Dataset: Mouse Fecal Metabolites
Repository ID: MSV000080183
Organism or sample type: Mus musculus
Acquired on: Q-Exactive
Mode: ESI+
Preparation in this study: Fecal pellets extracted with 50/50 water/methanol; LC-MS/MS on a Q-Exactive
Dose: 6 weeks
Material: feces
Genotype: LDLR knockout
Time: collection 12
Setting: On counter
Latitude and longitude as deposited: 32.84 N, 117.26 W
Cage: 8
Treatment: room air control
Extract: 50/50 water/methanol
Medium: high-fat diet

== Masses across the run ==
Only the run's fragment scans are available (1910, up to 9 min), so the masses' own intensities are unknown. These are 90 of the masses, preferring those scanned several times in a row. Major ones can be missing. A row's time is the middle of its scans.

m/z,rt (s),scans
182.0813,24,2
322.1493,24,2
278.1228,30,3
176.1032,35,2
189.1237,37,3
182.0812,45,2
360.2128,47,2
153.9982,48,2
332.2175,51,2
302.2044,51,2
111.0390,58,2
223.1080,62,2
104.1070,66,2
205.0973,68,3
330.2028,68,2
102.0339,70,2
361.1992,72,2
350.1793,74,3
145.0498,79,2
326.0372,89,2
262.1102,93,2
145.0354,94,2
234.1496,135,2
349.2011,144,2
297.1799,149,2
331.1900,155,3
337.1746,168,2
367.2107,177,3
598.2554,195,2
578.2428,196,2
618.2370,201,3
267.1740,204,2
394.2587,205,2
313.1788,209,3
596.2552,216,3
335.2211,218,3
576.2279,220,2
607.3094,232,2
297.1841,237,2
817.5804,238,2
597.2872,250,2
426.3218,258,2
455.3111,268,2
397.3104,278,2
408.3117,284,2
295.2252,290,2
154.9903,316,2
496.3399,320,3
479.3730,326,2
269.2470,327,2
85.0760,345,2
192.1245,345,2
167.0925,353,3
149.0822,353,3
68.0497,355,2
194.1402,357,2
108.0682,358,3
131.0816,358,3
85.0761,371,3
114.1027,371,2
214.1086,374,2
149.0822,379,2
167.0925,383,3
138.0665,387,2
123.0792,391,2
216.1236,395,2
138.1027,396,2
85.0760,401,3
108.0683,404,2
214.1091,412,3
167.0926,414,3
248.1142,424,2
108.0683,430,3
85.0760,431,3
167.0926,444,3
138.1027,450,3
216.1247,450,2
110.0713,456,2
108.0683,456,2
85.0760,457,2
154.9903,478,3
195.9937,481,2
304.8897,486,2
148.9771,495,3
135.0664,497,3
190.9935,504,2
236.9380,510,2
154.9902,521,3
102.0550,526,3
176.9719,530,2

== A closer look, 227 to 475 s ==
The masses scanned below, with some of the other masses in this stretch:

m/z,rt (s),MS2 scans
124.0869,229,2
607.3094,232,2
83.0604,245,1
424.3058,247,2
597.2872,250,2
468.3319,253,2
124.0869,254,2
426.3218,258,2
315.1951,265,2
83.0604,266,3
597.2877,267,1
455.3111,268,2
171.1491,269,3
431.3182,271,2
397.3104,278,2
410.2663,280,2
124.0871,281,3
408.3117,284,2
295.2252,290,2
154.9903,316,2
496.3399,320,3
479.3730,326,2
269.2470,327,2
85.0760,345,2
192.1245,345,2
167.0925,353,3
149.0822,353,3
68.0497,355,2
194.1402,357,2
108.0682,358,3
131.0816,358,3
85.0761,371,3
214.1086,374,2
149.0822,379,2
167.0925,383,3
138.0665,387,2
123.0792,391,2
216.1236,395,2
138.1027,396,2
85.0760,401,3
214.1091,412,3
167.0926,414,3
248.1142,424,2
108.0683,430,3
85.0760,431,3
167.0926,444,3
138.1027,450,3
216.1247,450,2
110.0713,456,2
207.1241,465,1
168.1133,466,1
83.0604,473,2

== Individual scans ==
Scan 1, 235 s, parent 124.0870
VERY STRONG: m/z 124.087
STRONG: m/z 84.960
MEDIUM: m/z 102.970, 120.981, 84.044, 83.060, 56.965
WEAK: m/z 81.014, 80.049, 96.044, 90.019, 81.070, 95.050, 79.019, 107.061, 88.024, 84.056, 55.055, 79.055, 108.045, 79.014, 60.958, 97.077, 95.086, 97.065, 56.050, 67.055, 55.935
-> Ion formula probably C6H10N3+.

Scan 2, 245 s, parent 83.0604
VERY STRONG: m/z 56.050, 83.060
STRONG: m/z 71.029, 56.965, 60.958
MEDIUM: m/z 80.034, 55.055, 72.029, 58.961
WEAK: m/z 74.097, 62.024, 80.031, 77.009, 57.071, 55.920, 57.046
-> Ion formula C4H7N2+; adduct and structure open. A better scan would help confirm this.

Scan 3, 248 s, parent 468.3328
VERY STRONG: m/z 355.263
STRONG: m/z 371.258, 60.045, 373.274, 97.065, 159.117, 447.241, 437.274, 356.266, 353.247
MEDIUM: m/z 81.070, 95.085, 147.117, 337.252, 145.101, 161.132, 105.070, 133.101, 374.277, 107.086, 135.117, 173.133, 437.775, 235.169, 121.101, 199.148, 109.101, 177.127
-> Ion formula probably C26H46NO6+. A better scan would help confirm this. Estimated probability 0.76.
Assigned peaks:
- 81.070: C6H9+
- 95.085: C7H11+
- 97.065: C6H9O+
- 105.070: C8H9+
- 107.086: C8H11+
- 109.101: C8H13+
- 121.101: C9H13+
- 133.101: C10H13+
- 135.117: C10H15+
- 145.101: C11H13+
- 147.117: C11H15+
- 159.117: C12H15+
- 161.132: C12H17+
- 173.133: C13H17+
- 177.127: C12H17O+
- 199.148: C15H19+
- 235.169: C15H23O2+
- 337.252: C24H33O+
- 353.247: C24H33O2+
- 355.263: C24H35O2+
- 371.258: C24H35O3+
- 373.274: C24H37O3+

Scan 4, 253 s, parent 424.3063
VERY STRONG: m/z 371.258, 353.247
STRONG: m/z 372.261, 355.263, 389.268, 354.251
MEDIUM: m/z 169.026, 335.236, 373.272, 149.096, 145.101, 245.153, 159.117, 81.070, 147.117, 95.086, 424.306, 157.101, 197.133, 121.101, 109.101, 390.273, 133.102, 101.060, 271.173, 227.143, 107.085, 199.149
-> Likely 3-Dehydrocholic acid, CC(CCC(=O)O)C1CCC2C3C(O)CC4CC(=O)CCC4(C)C3CC(O)C12C or a close isomer (C24H38O5, [M+NH4]+). Estimated probability 0.84. Class: Steroids and steroid derivatives.
Assigned peaks:
- 81.070: C6H9+
- 95.086: C7H11+
- 101.060: C5H9O2+
- 107.085: C8H11+
- 109.101: C8H13+
- 121.101: C9H13+
- 133.102: C10H13+
- 145.101: C11H13+
- 147.117: C11H15+
- 149.096: C10H13O+
- 157.101: C12H13+
- 159.117: C12H15+
- 197.133: C15H17+
- 199.149: C15H19+
- 227.143: C16H19O+
- 335.236: C24H31O+
- 353.247: C24H33O2+
- 371.258: C24H35O3+
- 389.268: C24H37O4+
- 424.306: C24H42NO5+ precursor
Ranked candidates for C24H38O5 [M+NH4]+:
- 3-Dehydrocholic acid, CC(CCC(=O)O)C1CCC2C3C(O)CC4CC(=O)CCC4(C)C3CC(O)C12C: 0.37
- something else: 0.63

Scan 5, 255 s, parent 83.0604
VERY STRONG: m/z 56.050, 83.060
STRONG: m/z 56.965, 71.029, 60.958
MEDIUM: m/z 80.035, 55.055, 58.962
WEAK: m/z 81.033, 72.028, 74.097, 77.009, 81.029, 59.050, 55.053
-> Ion formula C4H7N2+; adduct and structure open. A better scan would help confirm this.

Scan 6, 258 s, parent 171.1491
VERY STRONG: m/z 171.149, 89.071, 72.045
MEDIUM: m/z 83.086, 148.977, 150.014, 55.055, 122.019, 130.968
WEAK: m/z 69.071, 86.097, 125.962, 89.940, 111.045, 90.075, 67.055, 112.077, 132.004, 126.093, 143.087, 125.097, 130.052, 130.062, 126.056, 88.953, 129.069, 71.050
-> Tentatively 3-Cyclohexyl-1,1-dimethylurea, CN(C)C(=O)NC1CCCCC1 (C9H18N2O, [M+H]+). Estimated probability 0.63. Class: Organic carbonic acids and derivatives.
Assigned peaks:
- 55.055: C4H7+
- 69.071: C5H9+
- 72.045: C3H6NO+
- 83.086: C6H11+
- 89.071: C3H9N2O+
- 171.149: C9H19N2O+ precursor
Ranked candidates for C9H18N2O [M+H]+:
- 3-Cyclohexyl-1,1-dimethylurea, CN(C)C(=O)NC1CCCCC1: 0.63
- something else: 0.37

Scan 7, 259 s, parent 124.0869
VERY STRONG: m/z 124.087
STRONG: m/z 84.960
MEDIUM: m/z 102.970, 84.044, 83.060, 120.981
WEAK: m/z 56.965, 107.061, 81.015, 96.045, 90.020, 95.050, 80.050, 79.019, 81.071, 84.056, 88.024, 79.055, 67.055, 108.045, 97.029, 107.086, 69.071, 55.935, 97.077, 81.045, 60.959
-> Ion formula probably C6H10N3+. The call may need more than this one scan.

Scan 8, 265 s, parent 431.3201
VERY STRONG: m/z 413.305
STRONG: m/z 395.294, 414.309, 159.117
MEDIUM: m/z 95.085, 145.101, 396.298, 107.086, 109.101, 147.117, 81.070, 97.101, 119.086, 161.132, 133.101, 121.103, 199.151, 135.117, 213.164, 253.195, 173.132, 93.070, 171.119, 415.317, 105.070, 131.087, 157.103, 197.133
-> Ion formula probably C23H44NO6+. What was isolated is the M+1 isotope of that ion.

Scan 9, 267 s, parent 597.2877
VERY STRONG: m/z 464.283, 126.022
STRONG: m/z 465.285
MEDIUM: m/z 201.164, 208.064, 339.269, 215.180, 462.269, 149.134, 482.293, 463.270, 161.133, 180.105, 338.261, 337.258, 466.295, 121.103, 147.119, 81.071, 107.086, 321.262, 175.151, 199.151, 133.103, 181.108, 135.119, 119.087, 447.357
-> Likely Taurochenodeoxycholic acid 3-sulfate, CC(CCC(=O)NCCS(=O)(=O)O)C1CCC2C3C(O)CC4CC(OS(=O)(=O)O)CCC4(C)C3CCC12C or a close isomer (C26H45NO9S2, [M+NH4]+). Estimated probability 0.88. Class: Steroids and steroid derivatives.
Assigned peaks:
- 81.071: C6H9+
- 107.086: C8H11+
- 126.022: C2H8NO3S+
- 161.133: C12H17+
- 175.151: C10H23S+
- 180.105: C7H18NO2S+
- 181.108: C7H17O5+
- 199.151: C12H23S+
- 201.164: C15H21+
- 208.064: C7H14NO4S+
- 215.180: C16H23+
- 339.269: C24H35O+
- 463.270: C23H43O7S+
Ranked candidates for C26H45NO9S2 [M+NH4]+:
- Taurochenodeoxycholic acid 3-sulfate, CC(CCC(=O)NCCS(=O)(=O)O)C1CCC2C3C(O)CC4CC(OS(=O)(=O)O)CCC4(C)C3CCC12C: 0.37
- Taurochenodeoxycholic acid 7-sulfate, CC(CCC(=O)NCCS(=O)(=O)O)C1CCC2C3C(OS(=O)(=O)O)CC4CC(O)CCC4(C)C3CCC12C: 0.12
- taurodeoxycholic acid 3-sulfate, CC(CCC(=O)NCCS(=O)(=O)O)C1CCC2C3CCC4CC(OS(=O)(=O)O)CCC4(C)C3CC(O)C12C: 0.09
- something else: 0.42

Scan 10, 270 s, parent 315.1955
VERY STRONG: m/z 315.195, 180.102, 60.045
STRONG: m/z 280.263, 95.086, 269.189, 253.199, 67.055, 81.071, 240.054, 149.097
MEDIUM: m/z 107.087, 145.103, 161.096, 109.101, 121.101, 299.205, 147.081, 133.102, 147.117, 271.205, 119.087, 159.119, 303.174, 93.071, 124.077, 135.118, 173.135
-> Ion formula C20H27O3+; adduct and structure open. Some main peaks are unassigned, so the spectrum may be mixed.

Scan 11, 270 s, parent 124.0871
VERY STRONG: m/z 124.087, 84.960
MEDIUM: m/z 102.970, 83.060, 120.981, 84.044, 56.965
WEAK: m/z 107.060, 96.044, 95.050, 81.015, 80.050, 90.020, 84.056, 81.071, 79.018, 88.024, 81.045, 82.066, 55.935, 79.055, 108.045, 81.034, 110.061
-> Ion formula probably C6H10N3+. The call may need more than this one scan.

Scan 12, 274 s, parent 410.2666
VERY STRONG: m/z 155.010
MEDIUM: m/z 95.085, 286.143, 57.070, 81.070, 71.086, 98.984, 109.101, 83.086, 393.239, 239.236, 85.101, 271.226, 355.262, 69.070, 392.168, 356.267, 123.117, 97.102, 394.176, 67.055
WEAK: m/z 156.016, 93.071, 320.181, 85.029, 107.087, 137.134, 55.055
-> [M+NH4]+ of C19H37O6P; a weak lead is CPA(16:0/0:0), CCCCCCCCCCCCCCCC(=O)OCC1COP(=O)(O)O1 or something close to it. Estimated probability 0.68. Class: Glycerophospholipids.
Assigned peaks:
- 57.070: C4H9+
- 67.055: C5H7+
- 69.070: C5H9+
- 71.086: C5H11+
- 81.070: C6H9+
- 83.086: C6H11+
- 85.101: C6H13+
- 93.071: C7H9+
- 95.085: C7H11+
- 97.102: C7H13+
- 98.984: H4O4P+
- 109.101: C8H13+
- 123.117: C9H15+
- 155.010: C3H8O5P+
- 239.236: C16H31O+
- 271.226: C16H31O3+
- 286.143: C10H25NO6P+
- 355.262: C17H40O5P+
- 393.239: C19H38O6P+

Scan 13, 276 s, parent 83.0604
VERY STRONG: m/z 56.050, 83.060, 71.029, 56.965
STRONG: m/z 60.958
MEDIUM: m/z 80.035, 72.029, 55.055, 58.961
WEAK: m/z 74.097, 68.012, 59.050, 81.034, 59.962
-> Ion formula C4H7N2+; adduct and structure open. A better scan would help confirm this. Some main peaks are unassigned, so the spectrum may be mixed.

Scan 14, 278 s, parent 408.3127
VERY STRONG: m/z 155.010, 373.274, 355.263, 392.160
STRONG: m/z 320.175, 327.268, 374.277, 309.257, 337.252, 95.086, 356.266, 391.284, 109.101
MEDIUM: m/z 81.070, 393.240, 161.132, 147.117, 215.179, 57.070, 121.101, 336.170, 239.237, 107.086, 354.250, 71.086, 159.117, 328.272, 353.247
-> Ion formula C24H42NO4+; adduct and structure open. A better scan would help confirm this. Estimated probability 0.92.
Assigned peaks:
- 57.070: C4H9+
- 71.086: C5H11+
- 81.070: C6H9+
- 95.086: C7H11+
- 107.086: C8H11+
- 109.101: C8H13+
- 121.101: C9H13+
- 147.117: C11H15+
- 159.117: C12H15+
- 161.132: C12H17+
- 215.179: C16H23+
- 239.237: C16H31O+
- 309.257: C23H33+
- 327.268: C23H35O+
- 337.252: C24H33O+
- 355.263: C24H35O2+
- 373.274: C24H37O3+
- 391.284: C24H39O4+

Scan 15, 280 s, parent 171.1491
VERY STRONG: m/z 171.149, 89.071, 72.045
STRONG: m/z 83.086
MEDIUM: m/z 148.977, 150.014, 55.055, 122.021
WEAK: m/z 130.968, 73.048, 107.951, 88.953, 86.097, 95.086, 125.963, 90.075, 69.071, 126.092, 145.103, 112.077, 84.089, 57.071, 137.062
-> Tentatively 3-Cyclohexyl-1,1-dimethylurea, CN(C)C(=O)NC1CCCCC1 (C9H18N2O, [M+H]+). Estimated probability 0.63. Class: Organic carbonic acids and derivatives.
Assigned peaks:
- 55.055: C4H7+
- 72.045: C3H6NO+
- 83.086: C6H11+
- 89.071: C3H9N2O+
- 171.149: C9H19N2O+ precursor
Ranked candidates for C9H18N2O [M+H]+:
- 3-Cyclohexyl-1,1-dimethylurea, CN(C)C(=O)NC1CCCCC1: 0.63
- something else: 0.37

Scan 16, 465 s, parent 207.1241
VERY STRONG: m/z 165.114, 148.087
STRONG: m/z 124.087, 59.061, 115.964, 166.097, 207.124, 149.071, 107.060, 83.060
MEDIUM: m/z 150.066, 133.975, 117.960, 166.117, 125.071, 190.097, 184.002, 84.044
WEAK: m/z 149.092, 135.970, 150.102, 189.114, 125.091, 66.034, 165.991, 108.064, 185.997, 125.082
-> Ion formula C10H15N4O+; adduct and structure open. Estimated probability 1.00.
Assigned peaks:
- 59.061: C2H7N2+
- 83.060: C4H7N2+
- 84.044: C4H6NO+
- 107.060: C6H7N2+
- 124.087: C6H10N3+
- 125.071: C6H9N2O+
- 148.087: C8H10N3+
- 149.071: C8H9N2O+
- 150.066: C7H8N3O+
- 150.102: C8H12N3+
- 165.114: C8H13N4+
- 166.097: C8H12N3O+
- 190.097: C10H12N3O+
- 207.124: C10H15N4O+ precursor

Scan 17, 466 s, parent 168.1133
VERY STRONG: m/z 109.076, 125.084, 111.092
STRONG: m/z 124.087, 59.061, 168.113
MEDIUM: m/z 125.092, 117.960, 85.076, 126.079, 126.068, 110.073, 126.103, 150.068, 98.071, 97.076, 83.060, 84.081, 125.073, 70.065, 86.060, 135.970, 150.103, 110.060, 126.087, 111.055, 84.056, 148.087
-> Ion formula C8H14N3O+; adduct and structure open. Estimated probability 0.99.
Assigned peaks:
- 59.061: C2H7N2+
- 70.065: C4H8N+
- 83.060: C4H7N2+
- 84.056: C3H6N3+
- 84.081: C5H10N+
- 85.076: C4H9N2+
- 86.060: C4H8NO+
- 97.076: C5H9N2+
- 98.071: C4H8N3+
- 109.076: C6H9N2+
- 110.060: C6H8NO+
- 111.055: C5H7N2O+
- 111.092: C6H11N2+
- 124.087: C6H10N3+
- 126.103: C6H12N3+
- 150.103: C8H12N3+
- 168.113: C8H14N3O+ precursor

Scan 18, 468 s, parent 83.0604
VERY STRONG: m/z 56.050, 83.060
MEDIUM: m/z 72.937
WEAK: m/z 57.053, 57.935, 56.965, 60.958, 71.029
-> C4H7N2+; most likely C4H6N2 as [M+H]+. No structure assigned. Estimated probability 1.00. Class: Azoles.
Assigned peaks:
- 56.050: C3H6N+
- 83.060: C4H7N2+ precursor
Ranked candidates for C4H6N2 [M+H]+:
- Fomepizole, Cc1cn[nH]c1: 0.28
- 1-Methylimidazole, Cn1ccnc1: 0.09
- 4-methylimidazole, Cc1cnc[nH]1: 0.09
- something else: 0.54

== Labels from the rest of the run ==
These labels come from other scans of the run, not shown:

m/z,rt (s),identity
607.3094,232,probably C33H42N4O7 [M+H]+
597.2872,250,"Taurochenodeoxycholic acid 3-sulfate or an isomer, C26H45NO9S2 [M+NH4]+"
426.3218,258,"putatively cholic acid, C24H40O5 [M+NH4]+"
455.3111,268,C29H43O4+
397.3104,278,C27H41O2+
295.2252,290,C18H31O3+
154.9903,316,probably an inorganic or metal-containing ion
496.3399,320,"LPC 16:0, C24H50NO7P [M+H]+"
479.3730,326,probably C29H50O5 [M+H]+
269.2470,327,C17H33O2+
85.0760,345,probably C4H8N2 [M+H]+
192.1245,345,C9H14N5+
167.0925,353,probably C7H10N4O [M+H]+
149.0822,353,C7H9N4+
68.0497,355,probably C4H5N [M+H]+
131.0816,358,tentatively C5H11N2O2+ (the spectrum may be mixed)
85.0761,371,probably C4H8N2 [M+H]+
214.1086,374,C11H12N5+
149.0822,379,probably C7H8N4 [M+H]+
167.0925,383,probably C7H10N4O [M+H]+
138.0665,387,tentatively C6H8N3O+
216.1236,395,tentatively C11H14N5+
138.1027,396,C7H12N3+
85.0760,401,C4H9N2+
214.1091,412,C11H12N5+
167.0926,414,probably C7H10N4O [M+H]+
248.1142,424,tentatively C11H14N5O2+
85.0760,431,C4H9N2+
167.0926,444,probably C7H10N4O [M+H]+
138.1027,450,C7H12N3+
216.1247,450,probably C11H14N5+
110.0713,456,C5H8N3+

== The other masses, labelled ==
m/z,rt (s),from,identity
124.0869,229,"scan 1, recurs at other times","tentatively C6H10N3+ (perhaps background, or a peak's tail)"
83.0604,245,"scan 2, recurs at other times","probably C4H7N2+ (perhaps background, or a peak's tail)"
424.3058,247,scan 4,"likely 3-Dehydrocholic acid or an isomer, C24H38O5 [M+NH4]+"
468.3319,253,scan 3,tentatively C26H46NO6+
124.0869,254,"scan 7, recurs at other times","tentatively C6H10N3+ (perhaps background, or a peak's tail)"
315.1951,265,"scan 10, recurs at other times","probably C20H27O3+ (the spectrum may be mixed) (perhaps background, or a peak's tail)"
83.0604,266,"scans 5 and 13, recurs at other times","probably C4H7N2+ (perhaps background, or a peak's tail)"
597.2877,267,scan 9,"likely Taurochenodeoxycholic acid 3-sulfate or an isomer, C26H45NO9S2 [M+NH4]+"
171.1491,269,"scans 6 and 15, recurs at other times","tentatively 3-Cyclohexyl-1,1-dimethylurea, C9H18N2O [M+H]+ (perhaps background, or a peak's tail)"
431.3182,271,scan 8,perhaps an isotope peak of C23H44NO6+
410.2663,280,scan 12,"tentatively CPA(16:0/0:0) or an isomer, C19H37O6P [M+NH4]+"
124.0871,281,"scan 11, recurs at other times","tentatively C6H10N3+ (perhaps background, or a peak's tail)"
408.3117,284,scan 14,probably C24H42NO4+
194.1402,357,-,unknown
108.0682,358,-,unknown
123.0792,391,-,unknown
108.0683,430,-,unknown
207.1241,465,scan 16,C10H15N4O+
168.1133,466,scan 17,C8H14N3O+
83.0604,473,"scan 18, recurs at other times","probably C4H6N2 [M+H]+ (perhaps background, or a peak's tail)"